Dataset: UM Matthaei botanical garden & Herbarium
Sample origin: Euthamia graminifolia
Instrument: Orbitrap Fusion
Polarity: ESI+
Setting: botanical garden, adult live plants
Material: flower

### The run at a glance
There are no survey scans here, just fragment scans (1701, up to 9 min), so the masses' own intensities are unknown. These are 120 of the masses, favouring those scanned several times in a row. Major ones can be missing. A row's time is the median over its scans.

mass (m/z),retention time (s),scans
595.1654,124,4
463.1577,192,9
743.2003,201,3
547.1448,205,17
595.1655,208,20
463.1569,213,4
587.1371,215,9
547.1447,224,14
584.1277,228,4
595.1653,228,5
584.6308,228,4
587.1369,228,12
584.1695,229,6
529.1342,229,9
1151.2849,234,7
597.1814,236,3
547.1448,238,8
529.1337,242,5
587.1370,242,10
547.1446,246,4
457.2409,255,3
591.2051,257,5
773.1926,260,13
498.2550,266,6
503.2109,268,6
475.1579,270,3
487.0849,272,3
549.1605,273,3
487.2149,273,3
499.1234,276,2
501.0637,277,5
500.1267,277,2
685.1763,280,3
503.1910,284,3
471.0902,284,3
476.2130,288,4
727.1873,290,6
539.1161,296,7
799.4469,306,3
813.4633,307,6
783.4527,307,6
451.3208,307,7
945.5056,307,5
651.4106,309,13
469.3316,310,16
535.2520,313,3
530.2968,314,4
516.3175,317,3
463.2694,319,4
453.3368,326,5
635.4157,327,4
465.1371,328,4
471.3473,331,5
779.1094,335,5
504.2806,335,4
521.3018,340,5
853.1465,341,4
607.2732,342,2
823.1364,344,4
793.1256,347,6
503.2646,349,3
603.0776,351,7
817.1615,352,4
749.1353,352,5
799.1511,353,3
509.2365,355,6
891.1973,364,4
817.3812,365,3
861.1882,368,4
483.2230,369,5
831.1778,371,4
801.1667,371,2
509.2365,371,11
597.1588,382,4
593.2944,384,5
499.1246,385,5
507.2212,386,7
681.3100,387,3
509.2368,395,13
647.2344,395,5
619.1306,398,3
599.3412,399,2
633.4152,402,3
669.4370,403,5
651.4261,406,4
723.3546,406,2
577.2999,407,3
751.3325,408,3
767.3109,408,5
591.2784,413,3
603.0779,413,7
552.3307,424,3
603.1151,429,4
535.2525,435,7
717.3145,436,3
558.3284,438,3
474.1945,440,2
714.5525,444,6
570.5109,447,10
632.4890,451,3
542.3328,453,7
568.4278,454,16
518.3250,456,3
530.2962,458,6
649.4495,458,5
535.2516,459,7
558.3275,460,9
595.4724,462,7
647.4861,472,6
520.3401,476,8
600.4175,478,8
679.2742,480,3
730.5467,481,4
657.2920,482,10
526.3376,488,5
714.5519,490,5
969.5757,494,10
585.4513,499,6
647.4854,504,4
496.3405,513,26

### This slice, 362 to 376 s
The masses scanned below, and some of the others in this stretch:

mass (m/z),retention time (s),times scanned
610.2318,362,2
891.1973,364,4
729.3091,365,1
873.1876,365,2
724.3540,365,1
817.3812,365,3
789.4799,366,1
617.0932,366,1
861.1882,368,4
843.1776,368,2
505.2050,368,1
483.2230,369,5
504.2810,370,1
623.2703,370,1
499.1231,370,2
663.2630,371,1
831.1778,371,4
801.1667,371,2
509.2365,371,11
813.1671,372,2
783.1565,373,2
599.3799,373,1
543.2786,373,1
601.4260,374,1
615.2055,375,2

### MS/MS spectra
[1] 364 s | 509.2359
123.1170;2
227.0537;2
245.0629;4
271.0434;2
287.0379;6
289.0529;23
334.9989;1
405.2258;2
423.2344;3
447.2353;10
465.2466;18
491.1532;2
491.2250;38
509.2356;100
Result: C24H38NaO10+; most likely C24H38O10 as [M+Na]+. No structure assigned. (p = 0.99).
Fragment ions:
  123.1170: C9H15+
  227.0537: C8H12NaO6+
  245.0629: C8H14NaO7+
  271.0434: C9H12NaO8+
  287.0379: C9H12NaO9+
  289.0529: C9H14NaO9+
  405.2258: C21H34NaO6+
  423.2344: C21H36NaO7+ loss of C3H2O3
  447.2353: C23H36NaO7+ loss of CH2O3
  465.2466: C23H38NaO8+ loss of CO2
  491.2250: C24H36NaO9+ loss of H2O
  509.2356: precursor

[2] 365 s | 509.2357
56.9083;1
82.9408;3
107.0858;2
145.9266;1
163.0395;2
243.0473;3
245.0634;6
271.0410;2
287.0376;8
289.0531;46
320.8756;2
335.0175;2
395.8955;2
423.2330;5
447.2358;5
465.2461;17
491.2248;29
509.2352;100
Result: C24H38NaO10+; most likely C24H38O10 as [M+Na]+. No structure assigned. (p = 0.98).
Fragment ions:
  163.0395: C9H7O3+
  243.0473: C8H12NaO7+
  245.0634: C8H14NaO7+
  287.0376: C9H12NaO9+
  289.0531: C9H14NaO9+
  447.2358: C23H36NaO7+ loss of CH2O3
  465.2461: C23H38NaO8+ loss of CO2
  491.2248: C24H36NaO9+ loss of H2O
  509.2352: precursor

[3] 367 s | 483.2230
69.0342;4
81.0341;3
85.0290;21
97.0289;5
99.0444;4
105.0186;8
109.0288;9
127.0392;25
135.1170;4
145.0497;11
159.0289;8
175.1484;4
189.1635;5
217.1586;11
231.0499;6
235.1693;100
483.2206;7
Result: The ion is C24H35O10+. (p = 0.99).
Fragment ions:
  85.0290: C4H5O2+
  97.0289: C5H5O2+
  99.0444: C5H7O2+
  105.0186: C3H5O4+
  109.0288: C6H5O2+
  127.0392: C6H7O3+
  135.1170: C10H15+
  145.0497: C6H9O4+
  159.0289: C6H7O5+
  189.1635: C14H21+
  217.1586: C15H21O+
  231.0499: C9H11O7+
  235.1693: C15H23O2+
  483.2206: precursor

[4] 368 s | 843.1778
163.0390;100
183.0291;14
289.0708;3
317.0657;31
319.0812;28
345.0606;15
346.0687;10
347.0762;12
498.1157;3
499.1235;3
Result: Tentative composition C42H35O19+. (p = 0.51).
Fragment ions:
  163.0390: C9H7O3+
  183.0291: C8H7O5+
  317.0657: C16H13O7+
  319.0812: C16H15O7+
  345.0606: C17H13O8+
  347.0762: C17H15O8+

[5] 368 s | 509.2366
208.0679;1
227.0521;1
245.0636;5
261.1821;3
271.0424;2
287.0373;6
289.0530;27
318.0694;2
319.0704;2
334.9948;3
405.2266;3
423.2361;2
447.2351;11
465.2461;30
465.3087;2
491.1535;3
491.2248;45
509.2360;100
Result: C24H38NaO10+; most likely C24H38O10 as [M+Na]+. No structure assigned. (p = 0.98).
Fragment ions:
  245.0636: C8H14NaO7+
  261.1821: C15H26NaO2+
  271.0424: C9H12NaO8+
  287.0373: C9H12NaO9+
  289.0530: C9H14NaO9+
  423.2361: C21H36NaO7+ loss of C3H2O3
  447.2351: C23H36NaO7+ loss of CH2O3
  465.2461: C23H38NaO8+ loss of CO2
  491.2248: C24H36NaO9+ loss of H2O
  509.2360: precursor

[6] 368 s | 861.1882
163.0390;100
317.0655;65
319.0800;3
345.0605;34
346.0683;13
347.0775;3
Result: Tentative composition C42H37O20+. (p = 0.58).
Fragment ions:
  163.0390: C9H7O3+
  317.0655: C16H13O7+
  345.0605: C17H13O8+
  346.0683: C17H14O8+•

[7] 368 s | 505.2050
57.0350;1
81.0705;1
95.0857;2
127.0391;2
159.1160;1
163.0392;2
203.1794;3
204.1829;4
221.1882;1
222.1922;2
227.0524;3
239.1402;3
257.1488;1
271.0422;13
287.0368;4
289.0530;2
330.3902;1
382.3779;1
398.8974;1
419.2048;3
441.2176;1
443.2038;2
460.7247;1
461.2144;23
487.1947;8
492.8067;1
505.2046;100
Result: C24H34NaO10+; most likely C24H34O10 as [M+Na]+. No structure assigned. (p = 0.98).
Fragment ions:
  81.0705: C6H9+
  95.0857: C7H11+
  127.0391: C6H7O3+
  163.0392: C9H7O3+
  203.1794: C15H23+
  221.1882: C13H26NaO+
  227.0524: C8H12NaO6+
  239.1402: C15H20NaO+
  271.0422: C9H12NaO8+
  287.0368: C9H12NaO9+
  289.0530: C9H14NaO9+
  419.2048: C21H32NaO7+ loss of C3H2O3
  443.2038: C23H32NaO7+ loss of CH2O3
  461.2144: C23H34NaO8+ loss of CO2
  487.1947: C24H32NaO9+ loss of H2O
  505.2046: precursor

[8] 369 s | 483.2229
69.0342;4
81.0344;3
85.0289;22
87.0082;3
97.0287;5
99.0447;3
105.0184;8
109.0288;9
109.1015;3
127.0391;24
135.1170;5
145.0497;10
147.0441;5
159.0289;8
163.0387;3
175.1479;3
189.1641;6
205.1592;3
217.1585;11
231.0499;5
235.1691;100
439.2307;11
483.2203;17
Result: Appears at about the same time as scan 7, and together they fit one molecule, C24H34O10, as [M+Na]+ there and [M+H]+ here. The ion is then C24H35O10+.
Fragment ions:
  85.0289: C4H5O2+
  97.0287: C5H5O2+
  105.0184: C3H5O4+
  109.0288: C6H5O2+
  127.0391: C6H7O3+
  135.1170: C10H15+
  145.0497: C6H9O4+
  147.0441: C9H7O2+
  159.0289: C6H7O5+
  189.1641: C14H21+
  217.1585: C15H21O+
  231.0499: C9H11O7+
  235.1691: C15H23O2+
  483.2203: precursor

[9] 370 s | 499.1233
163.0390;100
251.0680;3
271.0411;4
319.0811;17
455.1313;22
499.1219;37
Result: Tentative composition C23H24NaO11+. (p = 0.57).
Fragment ions:
  163.0390: C9H7O3+
  319.0811: C16H15O7+
  455.1313: C22H24NaO9+ loss of CO2
  499.1219: precursor

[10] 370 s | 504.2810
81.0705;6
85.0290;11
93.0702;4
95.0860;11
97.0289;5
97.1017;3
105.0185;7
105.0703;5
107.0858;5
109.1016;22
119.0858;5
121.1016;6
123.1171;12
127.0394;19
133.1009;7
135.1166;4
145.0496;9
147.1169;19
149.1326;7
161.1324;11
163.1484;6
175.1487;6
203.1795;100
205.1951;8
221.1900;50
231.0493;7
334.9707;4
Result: Elutes with scan 1, and together they fit one molecule, C24H38O10, as [M+Na]+ there and [M+NH4]+ here. The ion is then C24H42NO10+.
Fragment ions:
  81.0705: C6H9+
  85.0290: C4H5O2+
  95.0860: C7H11+
  97.0289: C5H5O2+
  105.0185: C3H5O4+
  105.0703: C8H9+
  107.0858: C8H11+
  109.1016: C8H13+
  119.0858: C9H11+
  121.1016: C9H13+
  123.1171: C9H15+
  127.0394: C6H7O3+
  133.1009: C10H13+
  135.1166: C10H15+
  145.0496: C6H9O4+
  147.1169: C11H15+
  149.1326: C11H17+
  161.1324: C12H17+
  163.1484: C12H19+
  175.1487: C13H19+
  203.1795: C15H23+
  205.1951: C15H25+
  221.1900: C15H25O+
  231.0493: C9H11O7+

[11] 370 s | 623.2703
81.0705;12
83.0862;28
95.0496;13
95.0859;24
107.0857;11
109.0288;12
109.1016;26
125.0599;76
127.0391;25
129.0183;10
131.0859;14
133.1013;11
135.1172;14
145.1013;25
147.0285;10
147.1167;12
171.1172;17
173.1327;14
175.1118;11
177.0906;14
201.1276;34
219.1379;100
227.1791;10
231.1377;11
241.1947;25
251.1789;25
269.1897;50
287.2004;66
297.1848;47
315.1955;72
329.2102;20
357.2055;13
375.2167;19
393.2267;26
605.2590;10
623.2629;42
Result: Tentative composition C31H43O13+. (p = 0.83).
Fragment ions:
  81.0705: C6H9+
  83.0862: C6H11+
  95.0496: C6H7O+
  95.0859: C7H11+
  107.0857: C8H11+
  109.0288: C6H5O2+
  109.1016: C8H13+
  125.0599: C7H9O2+
  127.0391: C6H7O3+
  129.0183: C5H5O4+
  131.0859: C10H11+
  133.1013: C10H13+
  135.1172: C10H15+
  145.1013: C11H13+
  147.0285: C5H7O5+
  147.1167: C11H15+
  171.1172: C13H15+
  173.1327: C13H17+
  175.1118: C12H15O+
  177.0906: C11H13O2+
  201.1276: C14H17O+
  219.1379: C14H19O2+
  227.1791: C17H23+
  231.1377: C15H19O2+
  241.1947: C18H25+
  251.1789: C19H23+
  269.1897: C19H25O+
  287.2004: C19H27O2+
  297.1848: C20H25O2+
  315.1955: C20H27O3+
  357.2055: C22H29O4+
  375.2167: C22H31O5+
  393.2267: C22H33O6+
  605.2590: C31H41O12+ loss of H2O

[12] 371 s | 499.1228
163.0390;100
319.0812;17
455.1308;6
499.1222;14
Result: Isochlorogenic acid A, O=C(C=Cc1ccc(O)c(O)c1)OC1CC(O)(C(=O)O)CC(OC(=O)C=Cc2ccc(O)c(O)c2)C1O or a close isomer (C25H24O12, [M+H-H2O]+). (p = 0.93).
Chance of each structure:
  Isochlorogenic acid A, O=C(C=Cc1ccc(O)c(O)c1)OC1CC(O)(C(=O)O)CC(OC(=O)C=Cc2ccc(O)c(O)c2)C1O as [M+H-H2O]+, p=0.32
  3,4-di-O-caffeoylquinic acid, O=C(C=Cc1ccc(O)c(O)c1)OC1CC(O)(C(=O)O)CC(O)C1OC(=O)C=Cc1ccc(O)c(O)c1 as [M+H-H2O]+, p=0.06
  Cynarin, O=C(C=Cc1ccc(O)c(O)c1)OC1CC(OC(=O)C=Cc2ccc(O)c(O)c2)(C(=O)O)CC(O)C1O as [M+H-H2O]+, p=0.06
  3,4-Dicaffeoyl-1,5-quinolactone, O=C(C=Cc1ccc(O)c(O)c1)OC1CC2(O)CC(OC2=O)C1OC(=O)C=Cc1ccc(O)c(O)c1 as [M+H]+, p=0.05
  not listed, p=0.51
Fragment ions:
  163.0390: C9H7O3+
  319.0812: C16H15O7+
  499.1222: precursor

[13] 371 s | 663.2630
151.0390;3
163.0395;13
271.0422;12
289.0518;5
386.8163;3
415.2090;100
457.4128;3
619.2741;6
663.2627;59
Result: Tentative composition C31H44NaO14+. (p = 0.75).
Fragment ions:
  163.0395: C9H7O3+
  271.0422: C9H12NaO8+
  415.2090: C22H32NaO6+
  619.2741: C30H44NaO12+ loss of CO2
  663.2627: precursor

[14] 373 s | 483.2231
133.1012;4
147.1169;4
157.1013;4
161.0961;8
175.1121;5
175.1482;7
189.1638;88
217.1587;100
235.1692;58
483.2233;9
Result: Elutes with scan 7, and together they fit one molecule, C24H34O10, as [M+Na]+ there and [M+H]+ here. The ion is then C24H35O10+.
Fragment ions:
  133.1012: C10H13+
  147.1169: C11H15+
  157.1013: C12H13+
  161.0961: C11H13O+
  175.1121: C12H15O+
  175.1482: C13H19+
  189.1638: C14H21+
  217.1587: C15H21O+
  235.1692: C15H23O2+
  483.2233: precursor

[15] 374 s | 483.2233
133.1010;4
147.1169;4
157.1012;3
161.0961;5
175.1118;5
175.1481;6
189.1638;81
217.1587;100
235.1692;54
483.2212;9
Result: Elutes with scan 7, and together they fit one molecule, C24H34O10, as [M+Na]+ there and [M+H]+ here. The ion is then C24H35O10+.
Fragment ions:
  147.1169: C11H15+
  161.0961: C11H13O+
  175.1118: C12H15O+
  175.1481: C13H19+
  189.1638: C14H21+
  217.1587: C15H21O+
  235.1692: C15H23O2+
  483.2212: precursor

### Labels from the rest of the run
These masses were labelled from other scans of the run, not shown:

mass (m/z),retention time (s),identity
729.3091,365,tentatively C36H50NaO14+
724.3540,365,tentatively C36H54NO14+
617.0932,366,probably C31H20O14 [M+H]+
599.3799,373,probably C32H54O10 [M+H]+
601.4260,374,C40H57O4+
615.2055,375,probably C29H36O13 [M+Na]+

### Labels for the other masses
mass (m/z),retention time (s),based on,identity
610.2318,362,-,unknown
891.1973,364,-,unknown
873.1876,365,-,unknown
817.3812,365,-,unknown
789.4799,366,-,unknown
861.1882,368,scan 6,tentatively C42H37O20+
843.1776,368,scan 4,tentatively C42H35O19+
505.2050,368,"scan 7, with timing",probably [M+Na]+ of the molecule that gives 483.2230 (C24H34O10)
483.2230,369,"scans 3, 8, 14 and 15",probably C24H34O10 [M+H]+
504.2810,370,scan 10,probably C24H38O10 [M+NH4]+
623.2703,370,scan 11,tentatively C31H43O13+
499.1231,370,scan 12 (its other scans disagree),"Isochlorogenic acid A or an isomer, C25H24O12 [M+H-H2O]+"
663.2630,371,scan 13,tentatively C31H44NaO14+
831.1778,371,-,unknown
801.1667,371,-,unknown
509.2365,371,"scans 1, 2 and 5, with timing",probably [M+Na]+ of the molecule that gives 504.2810 (C24H38O10)
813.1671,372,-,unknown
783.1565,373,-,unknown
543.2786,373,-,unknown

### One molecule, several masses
- At 369 s, 2 masses probably come from one molecule, C24H34O10: 483.2230 [M+H]+ and 505.2050 [M+Na]+.
- At 370 s, 2 masses probably come from one molecule, C24H38O10: 504.2810 [M+NH4]+ and 509.2365 [M+Na]+.